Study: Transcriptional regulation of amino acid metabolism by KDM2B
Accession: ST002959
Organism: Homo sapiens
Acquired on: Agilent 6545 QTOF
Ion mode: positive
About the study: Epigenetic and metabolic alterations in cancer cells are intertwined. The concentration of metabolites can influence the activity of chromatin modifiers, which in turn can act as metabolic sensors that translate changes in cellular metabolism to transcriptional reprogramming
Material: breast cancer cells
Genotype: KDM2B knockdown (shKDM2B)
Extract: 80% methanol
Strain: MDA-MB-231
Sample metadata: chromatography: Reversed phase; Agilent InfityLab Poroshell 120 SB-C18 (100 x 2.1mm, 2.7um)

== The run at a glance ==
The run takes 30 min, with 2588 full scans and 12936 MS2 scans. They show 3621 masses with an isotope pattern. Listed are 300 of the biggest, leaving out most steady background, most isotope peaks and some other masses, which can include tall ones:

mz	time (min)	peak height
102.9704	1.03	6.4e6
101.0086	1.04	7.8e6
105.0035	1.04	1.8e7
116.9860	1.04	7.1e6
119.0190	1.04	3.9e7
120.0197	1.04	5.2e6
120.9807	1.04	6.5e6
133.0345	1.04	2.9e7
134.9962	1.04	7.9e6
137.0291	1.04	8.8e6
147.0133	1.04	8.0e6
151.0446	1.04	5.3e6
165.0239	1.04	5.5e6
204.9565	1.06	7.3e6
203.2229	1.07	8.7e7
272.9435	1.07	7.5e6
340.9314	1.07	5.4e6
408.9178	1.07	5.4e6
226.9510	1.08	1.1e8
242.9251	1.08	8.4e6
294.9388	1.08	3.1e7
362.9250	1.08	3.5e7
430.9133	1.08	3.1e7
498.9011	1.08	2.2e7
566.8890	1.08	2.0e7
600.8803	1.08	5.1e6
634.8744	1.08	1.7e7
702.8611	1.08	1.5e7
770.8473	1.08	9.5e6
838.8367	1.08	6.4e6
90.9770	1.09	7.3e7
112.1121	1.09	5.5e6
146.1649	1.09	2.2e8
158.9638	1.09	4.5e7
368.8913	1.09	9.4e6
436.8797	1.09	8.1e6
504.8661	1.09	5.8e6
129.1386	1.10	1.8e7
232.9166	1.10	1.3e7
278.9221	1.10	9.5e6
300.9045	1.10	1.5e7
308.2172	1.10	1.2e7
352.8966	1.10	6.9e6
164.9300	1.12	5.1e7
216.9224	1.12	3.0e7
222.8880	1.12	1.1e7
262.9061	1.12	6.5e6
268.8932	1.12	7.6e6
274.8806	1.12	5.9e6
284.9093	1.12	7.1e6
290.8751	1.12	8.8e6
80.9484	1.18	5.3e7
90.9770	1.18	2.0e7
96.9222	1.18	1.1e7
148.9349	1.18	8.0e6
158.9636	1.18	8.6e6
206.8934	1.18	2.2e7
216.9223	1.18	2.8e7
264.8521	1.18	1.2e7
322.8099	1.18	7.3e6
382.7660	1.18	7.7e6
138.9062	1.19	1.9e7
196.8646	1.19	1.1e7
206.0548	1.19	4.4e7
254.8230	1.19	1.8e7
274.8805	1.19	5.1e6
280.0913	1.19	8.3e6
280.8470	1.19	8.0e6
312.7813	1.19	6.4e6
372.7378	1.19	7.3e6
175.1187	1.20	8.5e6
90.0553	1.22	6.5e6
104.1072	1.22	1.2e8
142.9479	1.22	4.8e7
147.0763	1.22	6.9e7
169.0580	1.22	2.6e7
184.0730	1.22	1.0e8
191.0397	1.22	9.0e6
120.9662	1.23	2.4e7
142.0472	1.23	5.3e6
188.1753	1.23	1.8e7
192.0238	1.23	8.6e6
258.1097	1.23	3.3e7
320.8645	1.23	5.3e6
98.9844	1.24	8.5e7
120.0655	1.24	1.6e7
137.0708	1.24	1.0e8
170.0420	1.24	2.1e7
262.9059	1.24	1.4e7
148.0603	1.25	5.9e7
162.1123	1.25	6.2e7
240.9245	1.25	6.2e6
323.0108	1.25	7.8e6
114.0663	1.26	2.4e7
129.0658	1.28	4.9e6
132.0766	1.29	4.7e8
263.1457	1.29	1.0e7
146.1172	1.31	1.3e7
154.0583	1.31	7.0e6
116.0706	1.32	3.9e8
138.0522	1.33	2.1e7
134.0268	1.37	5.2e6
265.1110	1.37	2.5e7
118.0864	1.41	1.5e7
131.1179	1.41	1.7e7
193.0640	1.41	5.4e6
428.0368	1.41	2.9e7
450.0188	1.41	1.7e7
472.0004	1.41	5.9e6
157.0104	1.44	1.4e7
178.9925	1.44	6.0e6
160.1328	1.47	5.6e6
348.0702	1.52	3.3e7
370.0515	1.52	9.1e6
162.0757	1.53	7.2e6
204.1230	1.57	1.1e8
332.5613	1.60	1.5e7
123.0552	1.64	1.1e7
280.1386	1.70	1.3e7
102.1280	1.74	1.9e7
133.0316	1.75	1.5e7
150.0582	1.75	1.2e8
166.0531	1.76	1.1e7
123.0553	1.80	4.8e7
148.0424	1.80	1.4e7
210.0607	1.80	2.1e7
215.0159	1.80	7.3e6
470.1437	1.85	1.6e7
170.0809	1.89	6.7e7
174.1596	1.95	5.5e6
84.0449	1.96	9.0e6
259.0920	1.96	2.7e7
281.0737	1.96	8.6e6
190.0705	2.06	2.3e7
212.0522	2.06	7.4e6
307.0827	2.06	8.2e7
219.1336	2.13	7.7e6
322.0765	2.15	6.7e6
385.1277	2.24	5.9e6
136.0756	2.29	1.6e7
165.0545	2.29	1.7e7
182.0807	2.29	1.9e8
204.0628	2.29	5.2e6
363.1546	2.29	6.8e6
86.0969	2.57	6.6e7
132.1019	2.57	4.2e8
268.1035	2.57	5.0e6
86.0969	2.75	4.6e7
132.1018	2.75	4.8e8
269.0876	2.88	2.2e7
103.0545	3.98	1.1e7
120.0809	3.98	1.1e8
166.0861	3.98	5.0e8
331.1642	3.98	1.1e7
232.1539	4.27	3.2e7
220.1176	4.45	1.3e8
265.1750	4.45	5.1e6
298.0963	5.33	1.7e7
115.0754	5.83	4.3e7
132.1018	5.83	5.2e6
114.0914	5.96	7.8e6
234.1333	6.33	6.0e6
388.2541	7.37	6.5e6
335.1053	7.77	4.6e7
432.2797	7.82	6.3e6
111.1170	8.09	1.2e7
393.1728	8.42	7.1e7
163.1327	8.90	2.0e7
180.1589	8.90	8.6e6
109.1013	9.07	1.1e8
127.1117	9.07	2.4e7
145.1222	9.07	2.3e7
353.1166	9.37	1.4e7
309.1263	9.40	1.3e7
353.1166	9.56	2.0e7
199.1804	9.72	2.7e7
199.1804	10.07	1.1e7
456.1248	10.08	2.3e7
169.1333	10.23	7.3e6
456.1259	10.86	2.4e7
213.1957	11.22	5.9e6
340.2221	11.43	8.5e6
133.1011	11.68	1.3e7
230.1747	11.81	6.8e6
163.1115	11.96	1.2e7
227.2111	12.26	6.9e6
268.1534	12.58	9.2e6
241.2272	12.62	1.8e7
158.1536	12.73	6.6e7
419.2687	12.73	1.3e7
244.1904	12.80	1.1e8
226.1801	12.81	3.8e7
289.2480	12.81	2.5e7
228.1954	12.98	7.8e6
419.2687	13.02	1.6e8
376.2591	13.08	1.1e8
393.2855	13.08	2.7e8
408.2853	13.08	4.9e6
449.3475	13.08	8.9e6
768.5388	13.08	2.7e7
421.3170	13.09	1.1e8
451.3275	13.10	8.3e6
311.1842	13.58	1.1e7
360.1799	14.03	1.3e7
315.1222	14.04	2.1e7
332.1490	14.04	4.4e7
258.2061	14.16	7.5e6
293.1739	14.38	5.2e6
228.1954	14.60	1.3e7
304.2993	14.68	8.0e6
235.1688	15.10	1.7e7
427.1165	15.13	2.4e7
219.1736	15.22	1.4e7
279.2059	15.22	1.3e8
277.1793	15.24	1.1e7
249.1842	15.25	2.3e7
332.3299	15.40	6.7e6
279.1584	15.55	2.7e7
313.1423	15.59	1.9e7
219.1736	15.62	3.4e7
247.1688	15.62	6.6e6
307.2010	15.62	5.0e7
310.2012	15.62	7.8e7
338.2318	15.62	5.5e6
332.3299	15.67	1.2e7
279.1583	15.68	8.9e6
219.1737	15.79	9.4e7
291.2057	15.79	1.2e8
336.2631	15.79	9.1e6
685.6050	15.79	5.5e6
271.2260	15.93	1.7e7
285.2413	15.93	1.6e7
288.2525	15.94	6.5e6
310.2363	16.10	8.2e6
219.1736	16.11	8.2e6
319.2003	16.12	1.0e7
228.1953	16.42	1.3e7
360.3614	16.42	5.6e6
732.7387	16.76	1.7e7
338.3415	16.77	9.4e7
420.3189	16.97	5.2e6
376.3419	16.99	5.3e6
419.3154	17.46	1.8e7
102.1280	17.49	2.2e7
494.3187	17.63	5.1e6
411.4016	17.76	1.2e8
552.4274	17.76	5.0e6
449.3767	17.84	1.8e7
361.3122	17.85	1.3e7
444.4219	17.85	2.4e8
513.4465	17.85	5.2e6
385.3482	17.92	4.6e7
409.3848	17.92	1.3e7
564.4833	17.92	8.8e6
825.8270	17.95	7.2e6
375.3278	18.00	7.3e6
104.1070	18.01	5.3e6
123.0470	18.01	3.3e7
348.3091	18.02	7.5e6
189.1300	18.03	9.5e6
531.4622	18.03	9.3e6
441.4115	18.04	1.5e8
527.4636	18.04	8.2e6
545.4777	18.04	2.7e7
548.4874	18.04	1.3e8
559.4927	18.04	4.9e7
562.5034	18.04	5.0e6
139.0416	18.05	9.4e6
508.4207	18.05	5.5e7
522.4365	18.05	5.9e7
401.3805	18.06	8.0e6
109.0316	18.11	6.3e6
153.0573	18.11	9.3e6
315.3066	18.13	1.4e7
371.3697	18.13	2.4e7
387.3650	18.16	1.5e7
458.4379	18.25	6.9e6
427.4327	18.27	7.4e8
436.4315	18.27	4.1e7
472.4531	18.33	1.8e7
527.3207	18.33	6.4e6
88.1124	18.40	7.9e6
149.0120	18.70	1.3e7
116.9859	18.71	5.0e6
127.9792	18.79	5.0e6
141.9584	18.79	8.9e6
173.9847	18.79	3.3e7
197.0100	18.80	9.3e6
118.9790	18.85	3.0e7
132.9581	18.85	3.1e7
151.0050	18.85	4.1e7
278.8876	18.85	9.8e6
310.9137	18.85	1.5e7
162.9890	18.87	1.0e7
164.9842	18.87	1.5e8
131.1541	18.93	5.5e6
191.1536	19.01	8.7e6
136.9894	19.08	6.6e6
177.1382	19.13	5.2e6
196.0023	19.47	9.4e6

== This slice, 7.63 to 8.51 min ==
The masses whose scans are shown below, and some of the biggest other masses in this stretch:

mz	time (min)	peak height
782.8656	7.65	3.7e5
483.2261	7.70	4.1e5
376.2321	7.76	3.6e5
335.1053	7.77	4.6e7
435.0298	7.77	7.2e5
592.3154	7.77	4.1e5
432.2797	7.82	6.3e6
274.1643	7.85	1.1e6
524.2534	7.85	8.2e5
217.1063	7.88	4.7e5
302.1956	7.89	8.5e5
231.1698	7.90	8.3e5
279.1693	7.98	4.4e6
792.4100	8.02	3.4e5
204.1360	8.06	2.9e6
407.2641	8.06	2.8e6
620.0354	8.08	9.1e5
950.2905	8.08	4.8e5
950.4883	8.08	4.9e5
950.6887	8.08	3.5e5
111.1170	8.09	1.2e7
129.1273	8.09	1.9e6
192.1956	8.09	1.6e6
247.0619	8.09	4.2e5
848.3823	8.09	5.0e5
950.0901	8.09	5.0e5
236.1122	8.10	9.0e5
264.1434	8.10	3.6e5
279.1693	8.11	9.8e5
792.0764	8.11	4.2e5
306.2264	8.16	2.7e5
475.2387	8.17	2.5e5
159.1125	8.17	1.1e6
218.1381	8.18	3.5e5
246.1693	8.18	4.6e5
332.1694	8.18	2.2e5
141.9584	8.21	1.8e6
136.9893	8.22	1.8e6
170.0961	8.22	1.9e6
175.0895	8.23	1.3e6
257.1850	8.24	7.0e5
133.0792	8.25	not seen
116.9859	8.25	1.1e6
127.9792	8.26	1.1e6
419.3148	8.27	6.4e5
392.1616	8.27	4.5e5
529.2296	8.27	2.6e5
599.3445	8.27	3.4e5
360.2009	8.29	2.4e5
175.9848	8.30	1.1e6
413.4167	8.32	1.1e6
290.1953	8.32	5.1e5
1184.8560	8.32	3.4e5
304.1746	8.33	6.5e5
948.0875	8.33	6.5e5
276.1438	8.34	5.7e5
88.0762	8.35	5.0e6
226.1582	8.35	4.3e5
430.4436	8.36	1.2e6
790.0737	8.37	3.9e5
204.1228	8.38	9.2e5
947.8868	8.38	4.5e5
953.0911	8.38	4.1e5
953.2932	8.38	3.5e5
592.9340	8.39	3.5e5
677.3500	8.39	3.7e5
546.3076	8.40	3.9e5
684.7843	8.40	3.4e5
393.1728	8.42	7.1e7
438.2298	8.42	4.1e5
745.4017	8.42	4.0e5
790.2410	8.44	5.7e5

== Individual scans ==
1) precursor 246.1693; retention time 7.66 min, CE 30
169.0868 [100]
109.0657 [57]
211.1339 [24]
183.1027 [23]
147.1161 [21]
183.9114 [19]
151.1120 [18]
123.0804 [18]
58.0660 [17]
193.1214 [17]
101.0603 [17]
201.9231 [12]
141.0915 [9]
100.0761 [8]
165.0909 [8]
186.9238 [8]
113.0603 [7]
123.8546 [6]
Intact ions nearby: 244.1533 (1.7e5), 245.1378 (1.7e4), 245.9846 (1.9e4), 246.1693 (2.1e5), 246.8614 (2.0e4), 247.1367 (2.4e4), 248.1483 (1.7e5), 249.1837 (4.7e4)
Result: Ion C12H24NO4+, likely [M+NH4]+ of C12H20O4; structure open. (p = 0.96)

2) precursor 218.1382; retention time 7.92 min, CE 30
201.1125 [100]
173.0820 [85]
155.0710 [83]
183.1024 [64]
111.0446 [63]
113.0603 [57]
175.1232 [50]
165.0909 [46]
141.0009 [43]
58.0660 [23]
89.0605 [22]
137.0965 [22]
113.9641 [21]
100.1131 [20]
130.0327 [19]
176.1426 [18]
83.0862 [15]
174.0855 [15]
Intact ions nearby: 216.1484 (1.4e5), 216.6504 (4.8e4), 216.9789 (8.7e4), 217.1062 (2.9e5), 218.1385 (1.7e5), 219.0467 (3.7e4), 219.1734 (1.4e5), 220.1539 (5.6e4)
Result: Peaks explained: 201.1125 C10H17O4+, 173.0820 C8H13O4+, 155.0710 C8H11O3+. Ion formula C10H20NO4+; adduct and structure open. (p = 1.00)

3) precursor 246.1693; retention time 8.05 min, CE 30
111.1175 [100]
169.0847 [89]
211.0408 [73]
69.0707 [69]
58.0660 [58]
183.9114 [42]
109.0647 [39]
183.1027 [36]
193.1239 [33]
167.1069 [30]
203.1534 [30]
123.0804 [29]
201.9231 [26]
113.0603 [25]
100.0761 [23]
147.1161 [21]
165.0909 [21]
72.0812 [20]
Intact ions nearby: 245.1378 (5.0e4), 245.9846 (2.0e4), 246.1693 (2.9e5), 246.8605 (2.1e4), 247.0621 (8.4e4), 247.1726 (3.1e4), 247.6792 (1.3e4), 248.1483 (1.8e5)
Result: Ion formula C12H24NO4+; adduct and structure open. (p = 0.95)

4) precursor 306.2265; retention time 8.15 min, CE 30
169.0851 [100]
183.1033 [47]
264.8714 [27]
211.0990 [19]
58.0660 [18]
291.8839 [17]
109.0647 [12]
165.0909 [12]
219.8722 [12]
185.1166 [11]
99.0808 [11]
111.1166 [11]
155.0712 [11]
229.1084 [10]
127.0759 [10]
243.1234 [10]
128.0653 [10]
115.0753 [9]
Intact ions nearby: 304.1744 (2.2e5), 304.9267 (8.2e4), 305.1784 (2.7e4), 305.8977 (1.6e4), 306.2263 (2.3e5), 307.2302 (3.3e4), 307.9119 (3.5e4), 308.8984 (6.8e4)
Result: Fragments with one fitting formula: 111.1166 C8H15+, 99.0808 C6H11O+, 58.0660 C3H8N+.

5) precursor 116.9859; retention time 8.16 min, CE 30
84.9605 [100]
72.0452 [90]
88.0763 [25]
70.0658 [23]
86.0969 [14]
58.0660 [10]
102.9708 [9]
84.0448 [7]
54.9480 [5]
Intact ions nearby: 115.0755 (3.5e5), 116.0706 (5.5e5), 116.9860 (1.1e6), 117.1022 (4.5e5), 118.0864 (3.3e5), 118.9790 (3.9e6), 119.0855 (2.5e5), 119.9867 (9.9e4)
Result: Precursor loses CH4O to 84.9605.

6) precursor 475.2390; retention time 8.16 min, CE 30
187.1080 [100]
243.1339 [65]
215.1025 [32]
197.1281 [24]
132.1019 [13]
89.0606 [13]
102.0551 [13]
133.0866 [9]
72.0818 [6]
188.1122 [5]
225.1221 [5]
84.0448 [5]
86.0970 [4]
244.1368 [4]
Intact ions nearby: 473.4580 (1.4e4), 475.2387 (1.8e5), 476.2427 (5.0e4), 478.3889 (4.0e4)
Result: Ion formula C20H35N4O9+; adduct and structure open. (p = 0.98)

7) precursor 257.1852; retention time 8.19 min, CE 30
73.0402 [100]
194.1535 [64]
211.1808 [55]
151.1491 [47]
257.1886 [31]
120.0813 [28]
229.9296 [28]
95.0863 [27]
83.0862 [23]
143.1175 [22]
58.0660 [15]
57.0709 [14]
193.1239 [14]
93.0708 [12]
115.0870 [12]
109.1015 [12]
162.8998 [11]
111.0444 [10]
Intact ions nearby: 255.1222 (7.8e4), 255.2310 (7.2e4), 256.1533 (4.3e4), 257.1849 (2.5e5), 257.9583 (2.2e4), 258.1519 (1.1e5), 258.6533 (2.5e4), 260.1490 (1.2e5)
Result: Ion C13H25N2O3+, likely [M+H]+ of C13H24N2O3; structure open. (p = 0.81)

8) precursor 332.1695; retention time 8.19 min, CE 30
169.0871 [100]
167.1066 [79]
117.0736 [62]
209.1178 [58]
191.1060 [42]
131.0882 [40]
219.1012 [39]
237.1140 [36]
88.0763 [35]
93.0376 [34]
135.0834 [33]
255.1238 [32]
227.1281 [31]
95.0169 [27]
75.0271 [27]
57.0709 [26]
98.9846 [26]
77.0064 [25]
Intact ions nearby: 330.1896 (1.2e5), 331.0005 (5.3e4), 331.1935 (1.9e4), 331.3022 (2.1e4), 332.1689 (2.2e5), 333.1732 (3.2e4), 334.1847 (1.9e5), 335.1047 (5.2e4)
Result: Tentative composition C15H26NO7+. (p = 0.63)

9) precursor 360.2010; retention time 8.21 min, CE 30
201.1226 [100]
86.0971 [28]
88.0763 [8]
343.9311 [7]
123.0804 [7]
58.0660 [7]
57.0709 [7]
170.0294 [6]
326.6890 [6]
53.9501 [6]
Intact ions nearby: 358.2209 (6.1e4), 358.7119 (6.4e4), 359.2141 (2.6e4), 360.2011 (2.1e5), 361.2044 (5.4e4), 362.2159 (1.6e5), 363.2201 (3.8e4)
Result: Tentative composition C17H30NO7+. A better scan would help confirm this.

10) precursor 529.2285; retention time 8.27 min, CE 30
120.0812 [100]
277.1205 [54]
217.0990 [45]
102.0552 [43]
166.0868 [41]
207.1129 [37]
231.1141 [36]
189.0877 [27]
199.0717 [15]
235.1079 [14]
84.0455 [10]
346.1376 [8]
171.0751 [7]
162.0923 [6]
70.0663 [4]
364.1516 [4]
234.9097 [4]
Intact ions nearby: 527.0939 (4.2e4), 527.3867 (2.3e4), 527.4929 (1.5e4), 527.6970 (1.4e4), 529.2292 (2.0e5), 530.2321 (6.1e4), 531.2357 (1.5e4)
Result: Ion C26H33N4O8+, likely [M+H]+ of C26H32N4O8; structure open. (p = 0.96).
Structure candidates for C26H32N4O8 [M+H]+, most likely first: NC(Cc1ccccc1)C(=O)NC(CO)C(=O)NC(CCC(=O)O)C(=O)NC(Cc1ccccc1)C(=O)O (in silico), p=7%; NC(CCC(=O)O)C(=O)NC(Cc1ccccc1)C(=O)NC(CO)C(=O)NC(Cc1ccccc1)C(=O)O (in silico), p=4%; NC(Cc1ccccc1)C(=O)NC(CCC(=O)O)C(=O)NC(CO)C(=O)NC(Cc1ccccc1)C(=O)O (in silico), p=3%; other, p=86%

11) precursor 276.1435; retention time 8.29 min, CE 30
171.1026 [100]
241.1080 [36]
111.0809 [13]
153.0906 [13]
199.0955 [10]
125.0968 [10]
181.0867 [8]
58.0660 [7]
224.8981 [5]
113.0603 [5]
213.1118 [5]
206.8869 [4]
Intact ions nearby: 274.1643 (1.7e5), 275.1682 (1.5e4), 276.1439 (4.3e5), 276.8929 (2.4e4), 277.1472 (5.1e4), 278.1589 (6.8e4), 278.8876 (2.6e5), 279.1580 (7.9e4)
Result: Ion C12H22NO6+, likely [M+NH4]+ of C12H18O6; structure open. (p = 0.95)

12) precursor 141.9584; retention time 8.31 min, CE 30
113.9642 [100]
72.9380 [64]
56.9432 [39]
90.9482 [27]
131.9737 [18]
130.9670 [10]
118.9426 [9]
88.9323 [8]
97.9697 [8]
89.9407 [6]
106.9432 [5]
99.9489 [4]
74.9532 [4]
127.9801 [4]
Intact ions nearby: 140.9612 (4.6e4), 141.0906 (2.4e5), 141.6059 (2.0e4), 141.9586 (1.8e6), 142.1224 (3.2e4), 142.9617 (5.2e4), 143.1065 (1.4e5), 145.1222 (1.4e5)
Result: Likely inorganic or metal-containing ion. (p = 0.80)

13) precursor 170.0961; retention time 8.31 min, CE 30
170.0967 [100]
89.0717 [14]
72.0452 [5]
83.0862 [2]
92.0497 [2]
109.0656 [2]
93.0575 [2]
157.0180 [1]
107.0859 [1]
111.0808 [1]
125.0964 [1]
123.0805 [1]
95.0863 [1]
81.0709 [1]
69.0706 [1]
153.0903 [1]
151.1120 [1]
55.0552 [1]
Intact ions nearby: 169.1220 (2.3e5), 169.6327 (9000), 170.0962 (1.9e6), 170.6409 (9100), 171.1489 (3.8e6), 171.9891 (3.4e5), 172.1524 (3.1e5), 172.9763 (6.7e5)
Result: Ion formula C12H12N+; adduct and structure open.

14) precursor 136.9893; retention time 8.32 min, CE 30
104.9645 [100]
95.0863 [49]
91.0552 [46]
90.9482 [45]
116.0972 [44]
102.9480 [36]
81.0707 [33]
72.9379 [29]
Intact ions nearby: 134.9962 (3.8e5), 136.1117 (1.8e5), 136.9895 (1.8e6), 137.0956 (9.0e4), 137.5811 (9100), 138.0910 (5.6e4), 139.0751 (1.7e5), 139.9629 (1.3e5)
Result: Reads as iron adduct ion (FeC2H9O3+). (p = 0.95)

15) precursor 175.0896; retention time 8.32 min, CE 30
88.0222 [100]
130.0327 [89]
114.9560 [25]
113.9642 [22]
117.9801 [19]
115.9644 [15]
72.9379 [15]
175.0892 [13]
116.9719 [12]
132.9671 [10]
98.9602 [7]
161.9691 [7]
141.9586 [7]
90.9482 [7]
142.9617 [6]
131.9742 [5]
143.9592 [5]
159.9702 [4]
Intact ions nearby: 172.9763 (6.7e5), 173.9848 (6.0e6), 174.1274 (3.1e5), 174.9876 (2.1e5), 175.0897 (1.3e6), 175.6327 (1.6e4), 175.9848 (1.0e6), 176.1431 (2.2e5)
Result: [M+H]+ of C7H14N2OS; best candidate, uncertain: N,N-dimethylmorpholine-4-carbothioamide, CN(C)C(=S)N1CCOCC1. (p = 0.54).
Structure candidates for C7H14N2OS [M+H]+, most likely first: N,N-dimethylmorpholine-4-carbothioamide, CN(C)C(=S)N1CCOCC1, p=54%; other, p=46%

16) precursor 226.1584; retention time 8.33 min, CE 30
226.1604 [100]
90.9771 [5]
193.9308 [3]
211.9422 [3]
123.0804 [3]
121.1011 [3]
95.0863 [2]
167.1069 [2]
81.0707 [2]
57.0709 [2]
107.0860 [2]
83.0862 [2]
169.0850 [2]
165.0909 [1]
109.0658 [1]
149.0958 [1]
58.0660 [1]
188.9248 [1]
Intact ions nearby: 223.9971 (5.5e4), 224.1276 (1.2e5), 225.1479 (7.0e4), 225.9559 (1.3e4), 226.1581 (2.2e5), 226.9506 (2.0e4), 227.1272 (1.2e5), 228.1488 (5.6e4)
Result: Fragment formulas: 121.1011 C9H13+, 107.0860 C8H11+, 95.0863 C7H11+, 83.0862 C6H11+, 81.0707 C6H9+, 57.0709 C4H9+. Tentative composition C16H20N+.

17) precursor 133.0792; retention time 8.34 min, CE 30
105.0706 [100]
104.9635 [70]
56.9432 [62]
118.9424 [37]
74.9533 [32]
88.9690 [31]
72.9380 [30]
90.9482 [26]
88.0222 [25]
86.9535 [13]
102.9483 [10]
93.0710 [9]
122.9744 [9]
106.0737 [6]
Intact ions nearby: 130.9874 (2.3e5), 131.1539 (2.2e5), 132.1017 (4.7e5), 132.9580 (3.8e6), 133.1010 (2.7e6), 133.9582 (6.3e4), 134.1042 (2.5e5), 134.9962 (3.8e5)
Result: Tentative composition C5H13N2S+. Some main peaks are unassigned, so the spectrum may be mixed.

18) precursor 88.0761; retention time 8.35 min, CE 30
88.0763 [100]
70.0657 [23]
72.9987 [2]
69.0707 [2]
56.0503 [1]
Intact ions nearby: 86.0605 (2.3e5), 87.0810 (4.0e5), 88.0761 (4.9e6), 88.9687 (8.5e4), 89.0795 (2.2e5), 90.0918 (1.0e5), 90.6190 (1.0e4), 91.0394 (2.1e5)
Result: Fragment formulas: 70.0657 C4H8N+, 56.0503 C3H6N+. Ion formula C4H10NO+; adduct and structure open. (p = 0.92).
Structure candidates, most likely first: Diethanolamine, OCCNCCO as [M+H-H2O]+, p=28%; 1,2-dimethylaziridin-2-ol, CN1CC1(C)O as [M+H]+, p=5%; 2-(1-Aziridinyl)ethanol, OCCN1CC1 as [M+H]+, p=4%; other, p=63%

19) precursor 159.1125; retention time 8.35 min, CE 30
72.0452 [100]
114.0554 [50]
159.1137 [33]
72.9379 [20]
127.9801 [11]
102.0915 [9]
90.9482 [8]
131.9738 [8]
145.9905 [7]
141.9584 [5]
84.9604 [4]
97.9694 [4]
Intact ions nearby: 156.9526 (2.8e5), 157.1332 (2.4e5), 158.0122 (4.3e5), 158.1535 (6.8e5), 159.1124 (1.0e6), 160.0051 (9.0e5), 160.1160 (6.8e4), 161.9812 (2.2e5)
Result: Peaks explained: 114.0554 C5H8NO2+, 102.0915 C5H12NO+, 72.0452 C3H6NO+. [M+H]+ of C7H14N2O2; best candidate, uncertain: N,N-dimethylmorpholine-4-carboxamide, CN(C)C(=O)N1CCOCC1. (p = 0.54).
Structure candidates for C7H14N2O2 [M+H]+, most likely first: N,N-dimethylmorpholine-4-carboxamide, CN(C)C(=O)N1CCOCC1, p=54%; other, p=46%

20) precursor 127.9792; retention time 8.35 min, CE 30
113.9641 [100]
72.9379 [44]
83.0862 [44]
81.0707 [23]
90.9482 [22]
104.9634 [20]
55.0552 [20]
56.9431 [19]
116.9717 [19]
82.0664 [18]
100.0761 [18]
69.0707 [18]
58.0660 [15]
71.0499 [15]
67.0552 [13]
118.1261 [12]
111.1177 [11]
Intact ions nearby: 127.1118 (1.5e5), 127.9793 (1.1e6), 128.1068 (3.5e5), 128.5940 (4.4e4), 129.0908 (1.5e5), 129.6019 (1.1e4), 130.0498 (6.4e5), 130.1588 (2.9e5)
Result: Reads as iron adduct ion (FeC3H6NO+). (p = 0.94)

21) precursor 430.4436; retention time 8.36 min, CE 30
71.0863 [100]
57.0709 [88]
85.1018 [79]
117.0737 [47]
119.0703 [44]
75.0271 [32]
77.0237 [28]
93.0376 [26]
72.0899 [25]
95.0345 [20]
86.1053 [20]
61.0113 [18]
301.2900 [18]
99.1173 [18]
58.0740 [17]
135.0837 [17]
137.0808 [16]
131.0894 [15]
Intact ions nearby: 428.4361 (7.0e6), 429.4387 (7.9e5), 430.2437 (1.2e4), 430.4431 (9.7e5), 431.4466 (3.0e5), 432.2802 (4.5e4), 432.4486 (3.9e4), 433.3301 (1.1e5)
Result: Fragments with one fitting formula: 119.0703 C5H11O3+, 99.1173 C7H15+, 85.1018 C6H13+, 77.0237 C2H5O3+, 71.0863 C5H11+.

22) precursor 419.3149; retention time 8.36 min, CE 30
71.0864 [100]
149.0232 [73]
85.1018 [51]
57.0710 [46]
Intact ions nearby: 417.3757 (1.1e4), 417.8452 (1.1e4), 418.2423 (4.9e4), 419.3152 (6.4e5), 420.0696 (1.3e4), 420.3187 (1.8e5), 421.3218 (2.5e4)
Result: Assigned ions: 149.0232 C8H5O3+, 85.1018 C6H13+, 71.0864 C5H11+, 57.0710 C4H9+. Precursor ion composition C26H43O4+; no structure assigned.

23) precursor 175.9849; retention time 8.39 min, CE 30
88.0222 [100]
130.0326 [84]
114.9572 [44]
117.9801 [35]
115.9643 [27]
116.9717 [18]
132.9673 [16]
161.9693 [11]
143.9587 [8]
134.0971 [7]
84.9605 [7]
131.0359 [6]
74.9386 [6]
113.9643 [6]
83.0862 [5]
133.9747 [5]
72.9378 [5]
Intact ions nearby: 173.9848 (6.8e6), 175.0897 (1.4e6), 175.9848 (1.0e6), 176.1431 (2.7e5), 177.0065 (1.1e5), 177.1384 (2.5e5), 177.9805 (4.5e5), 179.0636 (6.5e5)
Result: Likely inorganic or metal-containing ion. A better scan would help confirm this. (p = 0.78)

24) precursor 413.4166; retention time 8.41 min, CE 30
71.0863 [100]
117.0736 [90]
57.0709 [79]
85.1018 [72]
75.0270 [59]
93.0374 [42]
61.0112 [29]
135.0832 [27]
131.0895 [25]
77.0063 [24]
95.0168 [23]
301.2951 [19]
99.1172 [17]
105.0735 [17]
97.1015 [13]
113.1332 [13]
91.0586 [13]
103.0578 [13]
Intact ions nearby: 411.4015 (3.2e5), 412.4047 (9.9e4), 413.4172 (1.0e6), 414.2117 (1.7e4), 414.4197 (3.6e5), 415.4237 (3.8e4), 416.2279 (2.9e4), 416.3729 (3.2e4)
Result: Fragments with one fitting formula: 113.1332 C8H17+, 99.1172 C7H15+, 97.1015 C7H13+, 85.1018 C6H13+, 71.0863 C5H11+.

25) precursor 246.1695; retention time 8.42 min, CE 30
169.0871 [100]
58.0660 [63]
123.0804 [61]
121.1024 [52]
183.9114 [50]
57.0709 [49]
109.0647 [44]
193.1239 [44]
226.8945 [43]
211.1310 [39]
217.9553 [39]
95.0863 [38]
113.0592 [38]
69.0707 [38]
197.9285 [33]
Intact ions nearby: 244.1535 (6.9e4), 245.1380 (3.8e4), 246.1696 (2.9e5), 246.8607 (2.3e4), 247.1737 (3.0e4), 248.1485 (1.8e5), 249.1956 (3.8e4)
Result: Assigned product ions: 169.0871 C9H13O3+, 123.0804 C8H11O+, 58.0660 C3H8N+. Ion formula C12H24NO4+; adduct and structure open. (p = 0.95)

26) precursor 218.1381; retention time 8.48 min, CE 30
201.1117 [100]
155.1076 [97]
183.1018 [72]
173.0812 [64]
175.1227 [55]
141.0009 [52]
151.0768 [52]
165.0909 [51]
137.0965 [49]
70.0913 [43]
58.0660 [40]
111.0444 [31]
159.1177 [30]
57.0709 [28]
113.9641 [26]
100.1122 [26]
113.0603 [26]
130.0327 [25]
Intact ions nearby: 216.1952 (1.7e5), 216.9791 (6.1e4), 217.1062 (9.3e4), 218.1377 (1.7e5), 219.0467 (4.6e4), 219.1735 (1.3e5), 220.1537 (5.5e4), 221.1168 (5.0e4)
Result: Ion formula C10H20NO4+; adduct and structure open. (p = 1.00)

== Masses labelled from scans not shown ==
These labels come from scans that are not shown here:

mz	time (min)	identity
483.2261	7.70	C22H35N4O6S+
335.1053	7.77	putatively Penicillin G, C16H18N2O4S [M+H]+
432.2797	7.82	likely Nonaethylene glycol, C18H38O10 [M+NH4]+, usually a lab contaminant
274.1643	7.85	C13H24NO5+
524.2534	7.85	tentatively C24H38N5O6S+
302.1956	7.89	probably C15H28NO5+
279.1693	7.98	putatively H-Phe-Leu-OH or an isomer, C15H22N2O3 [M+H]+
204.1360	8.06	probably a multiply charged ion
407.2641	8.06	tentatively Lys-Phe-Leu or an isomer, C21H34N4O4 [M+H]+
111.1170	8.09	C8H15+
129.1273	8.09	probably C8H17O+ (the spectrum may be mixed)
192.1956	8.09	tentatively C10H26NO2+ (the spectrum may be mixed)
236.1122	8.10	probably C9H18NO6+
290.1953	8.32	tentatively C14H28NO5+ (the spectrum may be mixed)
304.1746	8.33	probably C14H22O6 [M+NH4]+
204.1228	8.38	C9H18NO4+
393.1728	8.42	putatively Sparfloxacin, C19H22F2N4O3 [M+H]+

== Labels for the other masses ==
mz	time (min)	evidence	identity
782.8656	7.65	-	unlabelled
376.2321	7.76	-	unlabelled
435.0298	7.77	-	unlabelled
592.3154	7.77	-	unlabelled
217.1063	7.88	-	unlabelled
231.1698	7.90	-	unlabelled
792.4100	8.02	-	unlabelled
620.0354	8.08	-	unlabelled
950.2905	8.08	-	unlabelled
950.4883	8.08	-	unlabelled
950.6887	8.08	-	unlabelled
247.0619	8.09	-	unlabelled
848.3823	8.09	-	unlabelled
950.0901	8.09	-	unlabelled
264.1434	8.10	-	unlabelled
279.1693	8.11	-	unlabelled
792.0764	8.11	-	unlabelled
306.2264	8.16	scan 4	unlabelled
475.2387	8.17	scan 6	C20H35N4O9+
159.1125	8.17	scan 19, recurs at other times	tentatively N,N-dimethylmorpholine-4-carboxamide, C7H14N2O2 [M+H]+ (perhaps background, or a peak's tail)
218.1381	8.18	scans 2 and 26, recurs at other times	C10H20NO4+ (perhaps background, or a peak's tail)
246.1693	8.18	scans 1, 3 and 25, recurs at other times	probably C12H20O4 [M+NH4]+ (perhaps background, or a peak's tail)
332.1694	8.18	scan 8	tentatively C15H26NO7+
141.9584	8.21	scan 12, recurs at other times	probably an inorganic or metal-containing ion (perhaps background, or a peak's tail)
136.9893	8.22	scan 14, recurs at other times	probably an iron adduct ion (perhaps background, or a peak's tail)
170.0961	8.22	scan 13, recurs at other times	probably C12H12N+ (perhaps background, or a peak's tail)
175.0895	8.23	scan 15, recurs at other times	tentatively N,N-dimethylmorpholine-4-carbothioamide, C7H14N2OS [M+H]+ (perhaps background, or a peak's tail)
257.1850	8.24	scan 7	probably C13H24N2O3 [M+H]+
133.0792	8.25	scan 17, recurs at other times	tentatively C5H13N2S+ (the spectrum may be mixed) (not in the survey scan, so doubtful) (perhaps background, or a peak's tail)
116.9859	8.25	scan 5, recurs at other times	unlabelled (perhaps background, or a peak's tail)
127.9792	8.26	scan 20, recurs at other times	probably an iron adduct ion (perhaps background, or a peak's tail)
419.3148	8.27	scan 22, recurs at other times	C26H43O4+ (perhaps background, or a peak's tail)
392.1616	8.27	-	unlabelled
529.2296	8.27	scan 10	probably C26H32N4O8 [M+H]+
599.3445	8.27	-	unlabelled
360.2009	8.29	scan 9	tentatively C17H30NO7+
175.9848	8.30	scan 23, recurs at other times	probably an inorganic or metal-containing ion (perhaps background, or a peak's tail)
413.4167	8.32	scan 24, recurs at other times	unlabelled (perhaps background, or a peak's tail)
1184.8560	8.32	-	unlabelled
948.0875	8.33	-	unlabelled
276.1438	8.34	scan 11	probably C12H18O6 [M+NH4]+
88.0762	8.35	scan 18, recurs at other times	C4H10NO+ (perhaps background, or a peak's tail)
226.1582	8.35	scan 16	tentatively C16H20N+
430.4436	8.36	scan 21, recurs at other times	unlabelled (perhaps background, or a peak's tail)
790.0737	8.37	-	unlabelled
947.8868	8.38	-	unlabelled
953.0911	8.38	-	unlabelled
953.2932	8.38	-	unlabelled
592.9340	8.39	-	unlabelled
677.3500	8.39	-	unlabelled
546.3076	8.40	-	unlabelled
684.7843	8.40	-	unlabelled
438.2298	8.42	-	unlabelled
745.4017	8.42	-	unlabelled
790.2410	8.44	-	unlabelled